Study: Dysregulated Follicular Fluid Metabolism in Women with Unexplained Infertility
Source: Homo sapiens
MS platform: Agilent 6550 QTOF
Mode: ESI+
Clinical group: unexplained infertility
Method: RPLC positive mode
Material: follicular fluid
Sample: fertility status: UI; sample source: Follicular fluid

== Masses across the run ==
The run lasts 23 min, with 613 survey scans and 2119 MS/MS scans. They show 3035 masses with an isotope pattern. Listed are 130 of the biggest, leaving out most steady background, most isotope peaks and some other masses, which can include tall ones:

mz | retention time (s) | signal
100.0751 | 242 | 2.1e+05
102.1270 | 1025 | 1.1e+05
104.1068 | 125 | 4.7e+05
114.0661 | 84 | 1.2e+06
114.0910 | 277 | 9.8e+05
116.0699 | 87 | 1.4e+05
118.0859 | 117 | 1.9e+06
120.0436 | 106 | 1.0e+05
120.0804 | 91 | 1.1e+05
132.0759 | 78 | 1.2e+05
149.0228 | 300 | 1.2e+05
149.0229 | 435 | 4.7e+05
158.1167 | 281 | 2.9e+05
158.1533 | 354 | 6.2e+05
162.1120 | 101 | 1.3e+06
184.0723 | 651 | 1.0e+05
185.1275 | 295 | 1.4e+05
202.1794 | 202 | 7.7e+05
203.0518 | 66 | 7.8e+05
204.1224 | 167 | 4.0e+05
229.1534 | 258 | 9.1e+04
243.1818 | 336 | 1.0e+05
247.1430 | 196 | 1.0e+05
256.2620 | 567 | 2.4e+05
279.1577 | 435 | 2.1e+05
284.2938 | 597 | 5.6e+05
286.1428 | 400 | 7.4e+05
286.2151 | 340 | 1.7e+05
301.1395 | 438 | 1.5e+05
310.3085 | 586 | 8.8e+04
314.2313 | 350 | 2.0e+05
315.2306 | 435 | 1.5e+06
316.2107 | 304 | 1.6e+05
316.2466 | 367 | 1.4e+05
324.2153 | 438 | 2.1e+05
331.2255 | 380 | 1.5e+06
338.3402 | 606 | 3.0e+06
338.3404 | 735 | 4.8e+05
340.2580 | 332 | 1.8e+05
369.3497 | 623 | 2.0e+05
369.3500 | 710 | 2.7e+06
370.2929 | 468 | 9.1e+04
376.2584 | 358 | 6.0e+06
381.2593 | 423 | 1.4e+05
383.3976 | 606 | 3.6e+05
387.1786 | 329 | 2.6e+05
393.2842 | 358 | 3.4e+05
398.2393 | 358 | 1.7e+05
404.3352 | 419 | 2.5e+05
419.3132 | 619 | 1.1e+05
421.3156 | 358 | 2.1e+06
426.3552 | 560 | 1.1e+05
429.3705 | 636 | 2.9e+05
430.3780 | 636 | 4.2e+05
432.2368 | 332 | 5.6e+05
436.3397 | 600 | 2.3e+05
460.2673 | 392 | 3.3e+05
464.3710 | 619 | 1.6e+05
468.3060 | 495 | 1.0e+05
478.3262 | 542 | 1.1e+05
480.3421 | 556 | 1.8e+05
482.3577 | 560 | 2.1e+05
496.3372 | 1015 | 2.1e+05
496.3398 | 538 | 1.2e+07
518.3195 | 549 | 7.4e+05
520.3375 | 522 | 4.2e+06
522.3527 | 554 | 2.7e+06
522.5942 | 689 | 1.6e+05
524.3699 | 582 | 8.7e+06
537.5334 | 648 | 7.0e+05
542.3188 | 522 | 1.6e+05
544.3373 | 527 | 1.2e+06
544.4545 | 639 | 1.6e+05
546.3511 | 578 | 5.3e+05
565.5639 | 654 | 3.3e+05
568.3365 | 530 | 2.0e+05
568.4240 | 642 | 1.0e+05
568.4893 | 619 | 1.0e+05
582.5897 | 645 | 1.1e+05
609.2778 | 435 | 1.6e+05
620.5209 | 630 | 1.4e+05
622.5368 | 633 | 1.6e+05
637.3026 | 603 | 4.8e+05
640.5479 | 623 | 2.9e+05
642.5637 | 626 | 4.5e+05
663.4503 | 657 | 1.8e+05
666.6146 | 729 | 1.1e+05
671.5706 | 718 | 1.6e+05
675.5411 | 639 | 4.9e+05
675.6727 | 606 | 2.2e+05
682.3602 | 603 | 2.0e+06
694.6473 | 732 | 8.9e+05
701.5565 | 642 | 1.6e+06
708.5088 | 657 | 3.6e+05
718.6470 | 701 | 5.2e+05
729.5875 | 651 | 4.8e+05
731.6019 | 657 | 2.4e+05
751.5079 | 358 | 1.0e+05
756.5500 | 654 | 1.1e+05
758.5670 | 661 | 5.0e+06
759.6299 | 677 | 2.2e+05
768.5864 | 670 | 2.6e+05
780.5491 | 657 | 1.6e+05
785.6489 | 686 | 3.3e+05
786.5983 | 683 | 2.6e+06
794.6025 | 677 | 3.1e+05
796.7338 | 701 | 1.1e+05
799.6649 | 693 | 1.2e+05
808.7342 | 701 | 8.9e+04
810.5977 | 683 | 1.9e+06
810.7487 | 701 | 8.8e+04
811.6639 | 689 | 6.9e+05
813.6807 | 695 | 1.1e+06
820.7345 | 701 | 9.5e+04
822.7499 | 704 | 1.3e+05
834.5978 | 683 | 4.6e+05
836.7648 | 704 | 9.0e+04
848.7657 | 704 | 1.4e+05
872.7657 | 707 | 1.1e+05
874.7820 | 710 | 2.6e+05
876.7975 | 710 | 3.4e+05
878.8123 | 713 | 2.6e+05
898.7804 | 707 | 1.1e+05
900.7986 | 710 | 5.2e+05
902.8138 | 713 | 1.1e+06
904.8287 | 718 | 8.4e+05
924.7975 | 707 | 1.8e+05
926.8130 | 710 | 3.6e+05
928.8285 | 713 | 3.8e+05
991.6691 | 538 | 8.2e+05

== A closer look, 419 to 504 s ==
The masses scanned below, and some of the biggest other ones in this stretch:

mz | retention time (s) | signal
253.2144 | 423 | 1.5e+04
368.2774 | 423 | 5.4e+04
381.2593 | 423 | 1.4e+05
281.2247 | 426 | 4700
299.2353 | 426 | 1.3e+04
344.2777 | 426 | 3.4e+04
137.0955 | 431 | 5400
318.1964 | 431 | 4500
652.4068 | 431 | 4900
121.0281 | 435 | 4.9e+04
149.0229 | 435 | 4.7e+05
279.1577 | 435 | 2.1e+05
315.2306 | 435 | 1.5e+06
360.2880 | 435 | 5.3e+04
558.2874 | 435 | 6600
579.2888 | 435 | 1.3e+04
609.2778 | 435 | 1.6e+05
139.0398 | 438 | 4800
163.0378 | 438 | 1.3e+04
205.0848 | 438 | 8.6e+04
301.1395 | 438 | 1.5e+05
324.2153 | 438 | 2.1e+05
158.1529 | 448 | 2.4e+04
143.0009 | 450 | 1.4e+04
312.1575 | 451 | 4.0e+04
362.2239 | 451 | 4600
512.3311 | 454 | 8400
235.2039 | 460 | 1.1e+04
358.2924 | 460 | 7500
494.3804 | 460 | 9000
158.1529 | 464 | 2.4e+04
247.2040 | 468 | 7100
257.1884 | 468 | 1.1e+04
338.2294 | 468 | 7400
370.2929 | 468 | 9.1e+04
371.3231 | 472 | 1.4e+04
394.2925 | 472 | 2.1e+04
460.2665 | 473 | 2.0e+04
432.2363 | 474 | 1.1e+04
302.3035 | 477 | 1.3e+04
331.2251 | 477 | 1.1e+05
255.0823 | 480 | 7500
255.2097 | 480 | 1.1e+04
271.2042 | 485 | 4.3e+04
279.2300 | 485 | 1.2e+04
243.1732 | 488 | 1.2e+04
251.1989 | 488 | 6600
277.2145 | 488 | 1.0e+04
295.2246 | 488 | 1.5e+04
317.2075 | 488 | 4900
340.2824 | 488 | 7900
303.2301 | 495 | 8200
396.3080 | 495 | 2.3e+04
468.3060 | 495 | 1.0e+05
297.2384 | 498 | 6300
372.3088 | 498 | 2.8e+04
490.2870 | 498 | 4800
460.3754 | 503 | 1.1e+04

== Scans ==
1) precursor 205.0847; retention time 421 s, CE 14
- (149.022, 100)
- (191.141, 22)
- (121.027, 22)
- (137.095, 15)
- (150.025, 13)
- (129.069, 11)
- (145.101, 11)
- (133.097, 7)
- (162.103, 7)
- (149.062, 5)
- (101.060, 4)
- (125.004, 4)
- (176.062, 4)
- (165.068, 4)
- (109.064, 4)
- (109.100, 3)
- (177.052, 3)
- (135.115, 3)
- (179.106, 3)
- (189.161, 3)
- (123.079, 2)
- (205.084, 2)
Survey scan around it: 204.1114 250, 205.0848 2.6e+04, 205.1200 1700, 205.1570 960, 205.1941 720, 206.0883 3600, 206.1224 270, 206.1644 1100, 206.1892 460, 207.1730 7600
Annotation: The ion is C12H13O3+.
Annotated peaks:
  m/z 205.084 C12H13O3+ (precursor)
  m/z 149.022 C8H5O3+ loss of C4H8
  m/z 129.069 C10H9+ loss of C2H4O3
  m/z 121.027 C7H5O2+ loss of C5H8O

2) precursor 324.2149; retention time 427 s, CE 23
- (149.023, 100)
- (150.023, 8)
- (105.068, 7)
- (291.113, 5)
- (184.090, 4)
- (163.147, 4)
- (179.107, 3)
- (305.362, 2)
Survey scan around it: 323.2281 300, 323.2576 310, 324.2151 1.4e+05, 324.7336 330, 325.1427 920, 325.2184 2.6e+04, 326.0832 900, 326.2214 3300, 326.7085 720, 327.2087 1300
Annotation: The ion is C18H30NO4+. Likely class: Benzene and substituted derivatives.
Annotated peaks:
  m/z 149.023 C8H5O3+

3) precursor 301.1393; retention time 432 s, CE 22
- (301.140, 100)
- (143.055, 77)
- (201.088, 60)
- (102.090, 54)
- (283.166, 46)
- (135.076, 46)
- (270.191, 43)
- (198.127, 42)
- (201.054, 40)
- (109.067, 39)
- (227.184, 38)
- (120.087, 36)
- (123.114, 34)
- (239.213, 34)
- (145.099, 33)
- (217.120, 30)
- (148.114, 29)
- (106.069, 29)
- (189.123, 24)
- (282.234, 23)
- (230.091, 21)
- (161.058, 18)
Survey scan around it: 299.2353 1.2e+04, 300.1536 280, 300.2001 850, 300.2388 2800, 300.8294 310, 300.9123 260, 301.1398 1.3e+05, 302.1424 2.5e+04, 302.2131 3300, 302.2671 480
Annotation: The ion is C16H22NaO4+. Another ion of the same compound would help confirm this. Some main peaks are unassigned, so the spectrum may be mixed.

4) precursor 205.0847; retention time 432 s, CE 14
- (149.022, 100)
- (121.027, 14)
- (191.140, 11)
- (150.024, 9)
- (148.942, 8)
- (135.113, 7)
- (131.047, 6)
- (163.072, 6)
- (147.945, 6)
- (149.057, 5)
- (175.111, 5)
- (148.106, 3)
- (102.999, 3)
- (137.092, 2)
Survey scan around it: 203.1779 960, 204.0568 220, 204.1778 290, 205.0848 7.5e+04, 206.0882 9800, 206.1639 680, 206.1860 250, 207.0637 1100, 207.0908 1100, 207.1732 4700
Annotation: The ion is C12H13O3+.
Annotated peaks:
  m/z 149.022 C8H5O3+ loss of C4H8
  m/z 121.027 C7H5O2+ loss of C5H8O

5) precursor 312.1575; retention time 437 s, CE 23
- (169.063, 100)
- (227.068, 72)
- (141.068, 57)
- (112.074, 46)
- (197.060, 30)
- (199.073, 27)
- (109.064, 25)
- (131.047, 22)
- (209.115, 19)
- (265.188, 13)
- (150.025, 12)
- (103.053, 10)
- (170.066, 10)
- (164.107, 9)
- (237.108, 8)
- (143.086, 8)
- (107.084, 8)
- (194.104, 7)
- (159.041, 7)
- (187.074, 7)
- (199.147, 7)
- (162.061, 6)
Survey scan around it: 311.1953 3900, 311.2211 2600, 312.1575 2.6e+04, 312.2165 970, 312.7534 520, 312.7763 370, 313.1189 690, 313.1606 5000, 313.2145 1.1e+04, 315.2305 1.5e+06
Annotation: Likely formula C19H21NO3 ([M+H]+, ion C19H22NO3+).
Structure candidates for C19H21NO3 [M+H]+, most likely first:
  0.58 Piperettine, O=C(C=CC=CC=Cc1ccc2c(c1)OCO2)N1CCCCC1
  0.42 not listed
Annotated peaks:
  m/z 227.068 C14H11O3+ loss of C5H11N
  m/z 209.115 C12H17O3+ loss of C7H5N
  m/z 199.147 C15H19+ loss of C4H3NO3
  m/z 199.073 C13H11O2+ loss of C6H11NO
  m/z 187.074 C12H11O2+ loss of C7H11NO
  m/z 169.063 C12H9O+ loss of C7H13NO2
  m/z 164.107 C10H14NO+ loss of C9H8O2
  m/z 141.068 C11H9+ loss of C8H13NO3
  m/z 131.047 C9H7O+ loss of C10H15NO2
  m/z 112.074 C6H10NO+
  m/z 109.064 C7H9O+
  m/z 107.084 C8H11+
  m/z 103.053 C8H7+

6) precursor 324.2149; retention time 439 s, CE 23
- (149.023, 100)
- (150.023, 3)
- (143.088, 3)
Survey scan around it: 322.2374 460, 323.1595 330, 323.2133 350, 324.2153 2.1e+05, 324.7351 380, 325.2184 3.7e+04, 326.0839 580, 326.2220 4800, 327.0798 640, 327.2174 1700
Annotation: Tentatively Dipentyl phthalate, CCCCCOC(=O)c1ccccc1C(=O)OCCCCC or a related isomer (C18H26O4, [M+NH4]+).
Structure candidates for C18H26O4 [M+NH4]+, most likely first:
  0.34 Dipentyl phthalate, CCCCCOC(=O)c1ccccc1C(=O)OCCCCC
  0.66 not listed
Annotated peaks:
  m/z 149.023 C8H5O3+

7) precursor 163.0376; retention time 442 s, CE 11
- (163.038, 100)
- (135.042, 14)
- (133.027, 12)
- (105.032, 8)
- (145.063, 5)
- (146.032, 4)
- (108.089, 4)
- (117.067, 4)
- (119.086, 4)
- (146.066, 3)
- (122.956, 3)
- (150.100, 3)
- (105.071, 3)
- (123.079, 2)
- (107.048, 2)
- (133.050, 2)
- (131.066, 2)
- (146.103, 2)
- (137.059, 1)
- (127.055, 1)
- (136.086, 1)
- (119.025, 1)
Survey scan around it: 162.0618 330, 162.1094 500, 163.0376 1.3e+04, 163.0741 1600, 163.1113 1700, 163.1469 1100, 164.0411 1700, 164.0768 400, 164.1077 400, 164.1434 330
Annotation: Ion formula probably C9H7O3+.

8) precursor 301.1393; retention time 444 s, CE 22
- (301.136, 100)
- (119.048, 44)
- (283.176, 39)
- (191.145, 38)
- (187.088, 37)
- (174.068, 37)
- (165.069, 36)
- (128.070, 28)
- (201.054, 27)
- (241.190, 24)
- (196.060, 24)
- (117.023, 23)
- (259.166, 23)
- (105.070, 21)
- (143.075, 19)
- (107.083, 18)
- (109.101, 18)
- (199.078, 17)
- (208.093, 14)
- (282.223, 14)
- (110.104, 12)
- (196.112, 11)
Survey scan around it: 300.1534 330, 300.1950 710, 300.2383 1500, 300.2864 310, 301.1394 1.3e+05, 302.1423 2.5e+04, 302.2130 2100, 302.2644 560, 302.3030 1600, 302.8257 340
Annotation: Fragments with one fitting formula: 128.070 C6H10NO2+, 109.101 C8H13+.

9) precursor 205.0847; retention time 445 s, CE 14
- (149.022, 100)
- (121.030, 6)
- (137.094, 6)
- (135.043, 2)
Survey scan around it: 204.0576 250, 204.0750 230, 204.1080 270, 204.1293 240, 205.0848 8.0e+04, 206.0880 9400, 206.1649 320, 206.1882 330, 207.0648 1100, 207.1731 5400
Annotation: The ion is C12H13O3+. This scan alone may not settle the call.
Annotated peaks:
  m/z 149.022 C8H5O3+ loss of C4H8

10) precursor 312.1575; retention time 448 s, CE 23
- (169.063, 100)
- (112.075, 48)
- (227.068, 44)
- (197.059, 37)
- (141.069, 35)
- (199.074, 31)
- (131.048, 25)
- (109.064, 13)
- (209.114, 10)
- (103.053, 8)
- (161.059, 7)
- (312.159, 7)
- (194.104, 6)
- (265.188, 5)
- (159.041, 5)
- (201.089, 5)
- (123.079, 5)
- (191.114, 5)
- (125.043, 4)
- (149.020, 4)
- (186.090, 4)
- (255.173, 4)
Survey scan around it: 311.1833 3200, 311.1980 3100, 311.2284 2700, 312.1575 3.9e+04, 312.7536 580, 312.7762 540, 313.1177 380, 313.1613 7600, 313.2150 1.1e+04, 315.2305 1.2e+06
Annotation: The ion is C19H22NO3+.
Annotated peaks:
  m/z 312.159 C19H22NO3+ (precursor)
  m/z 227.068 C14H11O3+ loss of C5H11N
  m/z 199.074 C13H11O2+ loss of C6H11NO
  m/z 197.059 C13H9O2+ loss of C6H13NO
  m/z 169.063 C12H9O+ loss of C7H13NO2
  m/z 161.059 C10H9O2+ loss of C9H13NO
  m/z 141.069 C11H9+ loss of C8H13NO3
  m/z 131.048 C9H7O+ loss of C10H15NO2
  m/z 123.079 C8H11O+ loss of C11H11NO2
  m/z 112.075 C6H10NO+
  m/z 109.064 C7H9O+

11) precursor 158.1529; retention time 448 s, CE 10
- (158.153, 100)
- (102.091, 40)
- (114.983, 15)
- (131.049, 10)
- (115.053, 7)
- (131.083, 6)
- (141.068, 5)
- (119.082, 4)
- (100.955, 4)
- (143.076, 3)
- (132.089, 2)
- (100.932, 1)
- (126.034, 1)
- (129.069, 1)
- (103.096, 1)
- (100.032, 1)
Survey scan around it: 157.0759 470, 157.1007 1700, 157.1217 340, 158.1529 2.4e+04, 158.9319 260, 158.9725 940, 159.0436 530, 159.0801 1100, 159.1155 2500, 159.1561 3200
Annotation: Ion formula probably C9H20NO+. This spectrum alone may not be enough to confirm it.

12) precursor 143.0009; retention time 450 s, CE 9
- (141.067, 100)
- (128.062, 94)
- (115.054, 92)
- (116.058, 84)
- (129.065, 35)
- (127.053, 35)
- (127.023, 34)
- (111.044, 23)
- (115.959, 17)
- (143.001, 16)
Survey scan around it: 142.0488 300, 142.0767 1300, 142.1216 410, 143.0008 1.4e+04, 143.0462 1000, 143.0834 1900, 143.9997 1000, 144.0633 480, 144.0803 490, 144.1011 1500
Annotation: No annotation.

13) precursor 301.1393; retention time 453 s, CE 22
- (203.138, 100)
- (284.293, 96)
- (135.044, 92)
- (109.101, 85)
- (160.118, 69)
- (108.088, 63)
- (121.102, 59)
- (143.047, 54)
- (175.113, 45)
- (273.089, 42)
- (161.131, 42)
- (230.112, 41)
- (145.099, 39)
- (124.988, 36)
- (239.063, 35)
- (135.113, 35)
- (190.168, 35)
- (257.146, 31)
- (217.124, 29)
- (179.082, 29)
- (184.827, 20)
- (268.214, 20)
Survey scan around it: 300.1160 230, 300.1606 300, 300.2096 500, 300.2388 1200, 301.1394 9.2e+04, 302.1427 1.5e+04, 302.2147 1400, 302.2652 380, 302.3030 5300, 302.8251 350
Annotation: Fragments with one fitting formula: 135.113 C5H15N2O2+, 109.101 C8H13+.

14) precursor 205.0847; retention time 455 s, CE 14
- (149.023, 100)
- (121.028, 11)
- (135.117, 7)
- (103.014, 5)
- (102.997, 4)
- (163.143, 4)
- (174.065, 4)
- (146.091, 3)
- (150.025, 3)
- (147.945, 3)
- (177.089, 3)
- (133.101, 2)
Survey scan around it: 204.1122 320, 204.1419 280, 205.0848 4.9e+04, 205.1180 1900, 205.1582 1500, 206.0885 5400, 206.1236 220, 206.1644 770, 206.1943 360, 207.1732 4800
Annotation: The ion is C12H13O3+.
Annotated peaks:
  m/z 149.023 C8H5O3+ loss of C4H8
  m/z 121.028 C7H5O2+ loss of C5H8O

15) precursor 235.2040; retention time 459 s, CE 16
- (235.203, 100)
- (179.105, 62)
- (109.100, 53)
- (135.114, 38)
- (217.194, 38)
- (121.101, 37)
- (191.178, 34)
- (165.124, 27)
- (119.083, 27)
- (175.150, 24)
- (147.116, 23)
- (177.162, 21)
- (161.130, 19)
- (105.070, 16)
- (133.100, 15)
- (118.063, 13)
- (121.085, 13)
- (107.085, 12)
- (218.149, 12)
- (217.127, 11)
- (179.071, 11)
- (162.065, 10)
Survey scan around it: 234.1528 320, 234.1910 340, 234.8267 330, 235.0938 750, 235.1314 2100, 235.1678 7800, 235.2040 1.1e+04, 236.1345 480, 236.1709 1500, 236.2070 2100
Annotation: The ion is C16H27O+. The spectrum may be mixed.

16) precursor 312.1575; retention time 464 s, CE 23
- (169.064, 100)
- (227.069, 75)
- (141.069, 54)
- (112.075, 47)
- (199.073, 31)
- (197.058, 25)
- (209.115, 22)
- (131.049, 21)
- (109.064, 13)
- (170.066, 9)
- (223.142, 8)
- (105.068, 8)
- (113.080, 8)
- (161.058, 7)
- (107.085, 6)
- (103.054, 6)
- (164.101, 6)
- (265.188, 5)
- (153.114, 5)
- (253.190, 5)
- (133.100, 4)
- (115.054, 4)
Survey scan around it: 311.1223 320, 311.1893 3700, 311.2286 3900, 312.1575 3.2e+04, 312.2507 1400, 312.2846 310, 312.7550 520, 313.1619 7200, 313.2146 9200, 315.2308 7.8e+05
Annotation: Likely formula C19H21NO3 ([M+H]+, ion C19H22NO3+).
Structure candidates for C19H21NO3 [M+H]+, most likely first:
  0.59 Piperettine, O=C(C=CC=CC=Cc1ccc2c(c1)OCO2)N1CCCCC1
  0.41 not listed
Annotated peaks:
  m/z 227.069 C14H11O3+ loss of C5H11N
  m/z 209.115 C12H17O3+ loss of C7H5N
  m/z 197.058 C13H9O2+ loss of C6H13NO
  m/z 169.064 C12H9O+ loss of C7H13NO2
  m/z 161.058 C10H9O2+ loss of C9H13NO
  m/z 141.069 C11H9+ loss of C8H13NO3
  m/z 133.100 C10H13+ loss of C9H9NO3
  m/z 131.049 C9H7O+ loss of C10H15NO2
  m/z 115.054 C9H7+ loss of C10H15NO3
  m/z 112.075 C6H10NO+
  m/z 109.064 C7H9O+
  m/z 107.085 C8H11+
  m/z 103.054 C8H7+

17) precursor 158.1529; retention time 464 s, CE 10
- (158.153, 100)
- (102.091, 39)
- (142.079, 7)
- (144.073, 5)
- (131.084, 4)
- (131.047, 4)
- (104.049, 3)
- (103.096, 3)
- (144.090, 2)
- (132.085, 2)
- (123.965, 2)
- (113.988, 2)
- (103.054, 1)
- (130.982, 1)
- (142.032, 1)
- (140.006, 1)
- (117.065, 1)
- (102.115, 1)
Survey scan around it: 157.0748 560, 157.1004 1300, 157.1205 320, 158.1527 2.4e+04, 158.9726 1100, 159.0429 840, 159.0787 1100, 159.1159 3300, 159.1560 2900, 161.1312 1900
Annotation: Precursor loses C4H8 to 102.091. Fragments with one fitting formula: 102.091 C5H12NO+. Ranked ion formulas (unconfirmed): C9H20NO+, score 0.11.

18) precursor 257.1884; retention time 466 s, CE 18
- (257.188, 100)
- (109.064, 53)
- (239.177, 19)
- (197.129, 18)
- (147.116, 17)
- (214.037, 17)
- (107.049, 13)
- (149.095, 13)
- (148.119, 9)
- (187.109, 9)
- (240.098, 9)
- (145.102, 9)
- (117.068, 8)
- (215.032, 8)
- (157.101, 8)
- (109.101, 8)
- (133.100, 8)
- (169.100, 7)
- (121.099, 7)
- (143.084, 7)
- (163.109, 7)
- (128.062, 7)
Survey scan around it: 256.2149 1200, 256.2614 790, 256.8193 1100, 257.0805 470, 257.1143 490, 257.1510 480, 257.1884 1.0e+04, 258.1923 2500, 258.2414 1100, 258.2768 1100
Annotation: The ion is C18H25O+.
Annotated peaks:
  m/z 257.188 C18H25O+ (precursor)
  m/z 239.177 C18H23+ loss of H2O
  m/z 169.100 C13H13+ loss of C5H12O
  m/z 157.101 C12H13+ loss of C6H12O
  m/z 149.095 C10H13O+ loss of C8H12
  m/z 147.116 C11H15+ loss of C7H10O
  m/z 143.084 C11H11+ loss of C7H14O
  m/z 133.100 C10H13+ loss of C8H12O
  m/z 128.062 C10H8+•
  m/z 109.101 C8H13+ loss of C10H12O
  m/z 109.064 C7H9O+ loss of C11H16
  m/z 107.049 C7H7O+ loss of C11H18

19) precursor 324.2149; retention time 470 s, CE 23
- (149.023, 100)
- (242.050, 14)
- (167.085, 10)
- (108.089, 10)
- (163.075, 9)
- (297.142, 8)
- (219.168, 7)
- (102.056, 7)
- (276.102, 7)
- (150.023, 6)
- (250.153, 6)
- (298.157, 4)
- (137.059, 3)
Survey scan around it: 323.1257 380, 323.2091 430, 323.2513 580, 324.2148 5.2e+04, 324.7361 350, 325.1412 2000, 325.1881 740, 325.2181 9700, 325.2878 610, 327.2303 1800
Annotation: The ion is C18H30NO4+. Likely class: Benzene and substituted derivatives.
Annotated peaks:
  m/z 167.085 C13H11+
  m/z 149.023 C8H5O3+

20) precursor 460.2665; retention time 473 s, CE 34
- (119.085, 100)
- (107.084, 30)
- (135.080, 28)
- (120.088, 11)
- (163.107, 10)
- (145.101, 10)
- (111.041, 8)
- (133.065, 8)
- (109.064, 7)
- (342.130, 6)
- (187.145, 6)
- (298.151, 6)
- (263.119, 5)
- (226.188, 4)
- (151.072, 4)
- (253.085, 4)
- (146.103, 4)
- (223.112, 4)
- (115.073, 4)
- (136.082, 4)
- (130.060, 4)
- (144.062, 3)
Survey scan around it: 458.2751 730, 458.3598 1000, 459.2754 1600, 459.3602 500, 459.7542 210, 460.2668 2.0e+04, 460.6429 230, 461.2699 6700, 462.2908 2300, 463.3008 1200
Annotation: The ion is C26H38NO6+.
Annotated peaks:
  m/z 145.101 C11H13+
  m/z 135.080 C9H11O+
  m/z 133.065 C9H9O+
  m/z 119.085 C9H11+
  m/z 109.064 C7H9O+
  m/z 107.084 C8H11+

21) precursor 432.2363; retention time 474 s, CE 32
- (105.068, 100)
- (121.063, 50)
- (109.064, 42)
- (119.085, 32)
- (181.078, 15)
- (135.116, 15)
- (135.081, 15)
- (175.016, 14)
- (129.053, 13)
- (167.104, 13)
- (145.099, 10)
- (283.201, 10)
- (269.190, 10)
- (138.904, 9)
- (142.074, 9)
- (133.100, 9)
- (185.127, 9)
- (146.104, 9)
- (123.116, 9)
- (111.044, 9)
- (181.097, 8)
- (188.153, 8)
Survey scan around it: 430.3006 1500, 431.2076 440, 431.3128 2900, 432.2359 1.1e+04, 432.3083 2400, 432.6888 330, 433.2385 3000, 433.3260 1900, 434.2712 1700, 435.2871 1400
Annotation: Ion formula probably C24H34NO6+. This spectrum alone may not be enough to confirm it.
Annotated peaks:
  m/z 135.116 C10H15+
  m/z 135.081 C9H11O+
  m/z 133.100 C10H13+
  m/z 129.053 C6H9O3+
  m/z 123.116 C9H15+
  m/z 121.063 C8H9O+
  m/z 119.085 C9H11+
  m/z 111.044 C6H7O2+
  m/z 109.064 C7H9O+
  m/z 105.068 C8H9+

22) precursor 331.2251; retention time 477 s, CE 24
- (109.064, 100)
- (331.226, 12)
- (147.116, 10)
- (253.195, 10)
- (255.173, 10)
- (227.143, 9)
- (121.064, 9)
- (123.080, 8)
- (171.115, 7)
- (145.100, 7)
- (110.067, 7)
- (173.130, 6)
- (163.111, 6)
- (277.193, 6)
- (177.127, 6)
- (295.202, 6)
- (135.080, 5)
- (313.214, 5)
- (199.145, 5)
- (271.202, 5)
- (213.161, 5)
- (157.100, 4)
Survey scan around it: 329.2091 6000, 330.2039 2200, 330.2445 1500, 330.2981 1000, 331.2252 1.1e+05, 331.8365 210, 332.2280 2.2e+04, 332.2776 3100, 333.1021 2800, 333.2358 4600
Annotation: The ion is C21H31O3+. Likely class: Steroids and steroid derivatives.
Annotated peaks:
  m/z 331.226 C21H31O3+ (precursor)
  m/z 313.214 C21H29O2+ loss of H2O
  m/z 277.193 C21H25+ loss of 3 H2O
  m/z 255.173 C18H23O+ loss of C3H8O2
  m/z 227.143 C16H19O+ loss of C5H12O2
  m/z 177.127 C12H17O+ loss of C9H14O2
  m/z 171.115 C13H15+ loss of C8H16O3
  m/z 163.111 C11H15O+ loss of C10H16O2
  m/z 157.100 C12H13+ loss of C9H18O3
  m/z 147.116 C11H15+ loss of C10H16O3
  m/z 145.100 C11H13+ loss of C10H18O3
  m/z 135.080 C9H11O+ loss of C12H20O2
  m/z 123.080 C8H11O+
  m/z 121.064 C8H9O+
  m/z 109.064 C7H9O+

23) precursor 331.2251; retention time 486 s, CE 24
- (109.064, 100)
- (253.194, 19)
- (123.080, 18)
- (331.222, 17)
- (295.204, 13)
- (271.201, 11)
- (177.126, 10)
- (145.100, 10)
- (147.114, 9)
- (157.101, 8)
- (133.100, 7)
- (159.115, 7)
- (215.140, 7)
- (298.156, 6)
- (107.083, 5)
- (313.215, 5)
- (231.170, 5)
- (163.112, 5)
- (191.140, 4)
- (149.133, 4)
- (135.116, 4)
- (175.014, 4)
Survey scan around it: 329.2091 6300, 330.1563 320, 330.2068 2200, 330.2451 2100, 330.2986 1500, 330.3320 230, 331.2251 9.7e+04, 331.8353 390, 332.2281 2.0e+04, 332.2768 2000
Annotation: The ion is C21H31O3+.
Annotated peaks:
  m/z 331.222 C21H31O3+ (precursor)
  m/z 313.215 C21H29O2+ loss of H2O
  m/z 295.204 C21H27O+ loss of 2 H2O
  m/z 253.194 C19H25+ loss of C2H6O3
  m/z 177.126 C12H17O+ loss of C9H14O2
  m/z 159.115 C12H15+ loss of C9H16O3
  m/z 157.101 C12H13+ loss of C9H18O3
  m/z 145.100 C11H13+ loss of C10H18O3
  m/z 135.116 C10H15+ loss of C11H16O3
  m/z 133.100 C10H13+ loss of C11H18O3
  m/z 123.080 C8H11O+
  m/z 109.064 C7H9O+

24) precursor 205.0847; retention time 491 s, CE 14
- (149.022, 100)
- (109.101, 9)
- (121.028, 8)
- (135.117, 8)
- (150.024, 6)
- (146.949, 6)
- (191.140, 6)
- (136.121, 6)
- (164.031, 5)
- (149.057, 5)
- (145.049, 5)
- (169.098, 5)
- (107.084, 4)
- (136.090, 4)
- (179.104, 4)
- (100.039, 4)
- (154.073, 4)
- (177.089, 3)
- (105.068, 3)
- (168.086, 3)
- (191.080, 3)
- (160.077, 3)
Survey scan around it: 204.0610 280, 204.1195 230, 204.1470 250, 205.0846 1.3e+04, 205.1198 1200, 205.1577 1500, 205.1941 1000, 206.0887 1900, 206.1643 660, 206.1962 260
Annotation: The ion is C12H13O3+.
Annotated peaks:
  m/z 149.022 C8H5O3+ loss of C4H8
  m/z 121.028 C7H5O2+ loss of C5H8O

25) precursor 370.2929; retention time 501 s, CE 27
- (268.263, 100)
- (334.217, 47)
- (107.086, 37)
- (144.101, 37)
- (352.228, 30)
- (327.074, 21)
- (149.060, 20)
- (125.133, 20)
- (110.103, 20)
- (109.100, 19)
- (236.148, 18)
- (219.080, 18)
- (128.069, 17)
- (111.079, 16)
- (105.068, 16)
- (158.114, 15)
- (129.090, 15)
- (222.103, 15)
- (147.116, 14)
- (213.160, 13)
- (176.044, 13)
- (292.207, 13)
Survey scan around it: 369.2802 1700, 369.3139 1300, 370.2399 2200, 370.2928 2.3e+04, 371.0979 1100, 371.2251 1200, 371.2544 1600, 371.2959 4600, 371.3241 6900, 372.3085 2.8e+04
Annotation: Ion formula probably C21H40NO4+.

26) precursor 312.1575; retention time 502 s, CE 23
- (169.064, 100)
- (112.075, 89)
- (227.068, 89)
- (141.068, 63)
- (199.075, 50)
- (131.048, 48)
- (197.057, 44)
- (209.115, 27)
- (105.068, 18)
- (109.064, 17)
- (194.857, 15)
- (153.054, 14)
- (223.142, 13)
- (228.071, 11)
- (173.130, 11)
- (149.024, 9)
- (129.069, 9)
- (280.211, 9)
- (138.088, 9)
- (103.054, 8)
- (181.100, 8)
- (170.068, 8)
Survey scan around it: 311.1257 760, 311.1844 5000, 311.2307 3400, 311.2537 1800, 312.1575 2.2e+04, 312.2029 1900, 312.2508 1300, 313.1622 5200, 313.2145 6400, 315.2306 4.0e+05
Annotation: Tentatively Piperettine, O=C(C=CC=CC=Cc1ccc2c(c1)OCO2)N1CCCCC1 or a related isomer (C19H21NO3, [M+H]+).
Structure candidates for C19H21NO3 [M+H]+, most likely first:
  0.38 Piperettine, O=C(C=CC=CC=Cc1ccc2c(c1)OCO2)N1CCCCC1
  0.62 not listed
Annotated peaks:
  m/z 227.068 C14H11O3+ loss of C5H11N
  m/z 199.075 C13H11O2+ loss of C6H11NO
  m/z 181.100 C14H13+ loss of C5H9NO3
  m/z 169.064 C12H9O+ loss of C7H13NO2
  m/z 153.054 C8H9O3+ loss of C11H13N
  m/z 131.048 C9H7O+ loss of C10H15NO2
  m/z 129.069 C10H9+ loss of C9H13NO3
  m/z 112.075 C6H10NO+
  m/z 109.064 C7H9O+
  m/z 103.054 C8H7+

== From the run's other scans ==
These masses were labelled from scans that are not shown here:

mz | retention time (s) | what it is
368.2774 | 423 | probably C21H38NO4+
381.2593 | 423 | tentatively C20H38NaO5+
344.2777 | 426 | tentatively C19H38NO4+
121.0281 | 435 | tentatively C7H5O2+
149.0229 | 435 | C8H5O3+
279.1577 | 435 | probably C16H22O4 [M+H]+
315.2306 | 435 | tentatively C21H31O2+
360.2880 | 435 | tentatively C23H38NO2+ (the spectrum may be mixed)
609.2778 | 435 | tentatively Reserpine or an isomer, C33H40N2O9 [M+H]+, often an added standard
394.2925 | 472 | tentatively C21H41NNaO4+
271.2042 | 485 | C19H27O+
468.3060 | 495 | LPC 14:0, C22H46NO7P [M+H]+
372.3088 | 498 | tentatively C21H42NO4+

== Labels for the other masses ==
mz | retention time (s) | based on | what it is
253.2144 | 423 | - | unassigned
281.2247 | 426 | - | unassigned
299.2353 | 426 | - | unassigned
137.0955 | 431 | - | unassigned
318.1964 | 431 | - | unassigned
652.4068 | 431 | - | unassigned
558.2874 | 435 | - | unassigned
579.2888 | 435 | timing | probably [2M+Na]+ of the molecule that gives 279.1577 (C16H22O4)
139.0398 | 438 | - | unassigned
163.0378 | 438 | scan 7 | tentatively C9H7O3+
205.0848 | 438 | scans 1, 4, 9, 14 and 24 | C12H13O3+
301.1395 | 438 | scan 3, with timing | probably [M+Na]+ of the molecule that gives 279.1577 (C16H22O4)
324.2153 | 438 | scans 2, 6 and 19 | tentatively Dipentyl phthalate or an isomer, C18H26O4 [M+NH4]+, usually a lab contaminant
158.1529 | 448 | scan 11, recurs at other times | tentatively C9H20NO+ (perhaps background, or a peak's tail)
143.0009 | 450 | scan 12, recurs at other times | unassigned (perhaps background, or a peak's tail)
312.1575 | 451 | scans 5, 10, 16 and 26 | tentatively Piperettine or an isomer, C19H21NO3 [M+H]+
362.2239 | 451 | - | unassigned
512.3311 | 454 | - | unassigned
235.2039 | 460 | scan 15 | probably C16H27O+ (the spectrum may be mixed)
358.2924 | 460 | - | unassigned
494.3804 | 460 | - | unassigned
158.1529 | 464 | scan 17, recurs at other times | unassigned (perhaps background, or a peak's tail)
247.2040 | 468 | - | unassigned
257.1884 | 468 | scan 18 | C18H25O+
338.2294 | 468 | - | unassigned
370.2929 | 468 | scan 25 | tentatively C21H40NO4+
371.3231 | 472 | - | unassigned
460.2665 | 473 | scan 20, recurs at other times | C26H38NO6+ (perhaps background, or a peak's tail)
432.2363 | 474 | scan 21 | tentatively C24H34NO6+
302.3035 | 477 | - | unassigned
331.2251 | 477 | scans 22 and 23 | C21H31O3+
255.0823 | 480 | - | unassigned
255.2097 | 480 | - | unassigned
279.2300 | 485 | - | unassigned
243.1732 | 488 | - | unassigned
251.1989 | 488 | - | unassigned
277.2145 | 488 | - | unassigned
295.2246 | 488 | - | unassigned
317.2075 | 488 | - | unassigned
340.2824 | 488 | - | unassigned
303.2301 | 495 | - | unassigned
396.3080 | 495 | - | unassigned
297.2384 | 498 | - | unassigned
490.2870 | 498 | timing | probably [M+Na]+ of the molecule that gives 468.3060 (LPC 14:0)
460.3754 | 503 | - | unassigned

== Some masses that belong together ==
- At 435 s, 3 masses probably come from one molecule, C16H22O4: 279.1577 [M+H]+, 301.1395 [M+Na]+ and 579.2888 [2M+Na]+.
- At 495 s, 2 masses probably come from one molecule, LPC 14:0 (C22H46NO7P): 468.3060 [M+H]+ and 490.2870 [M+Na]+.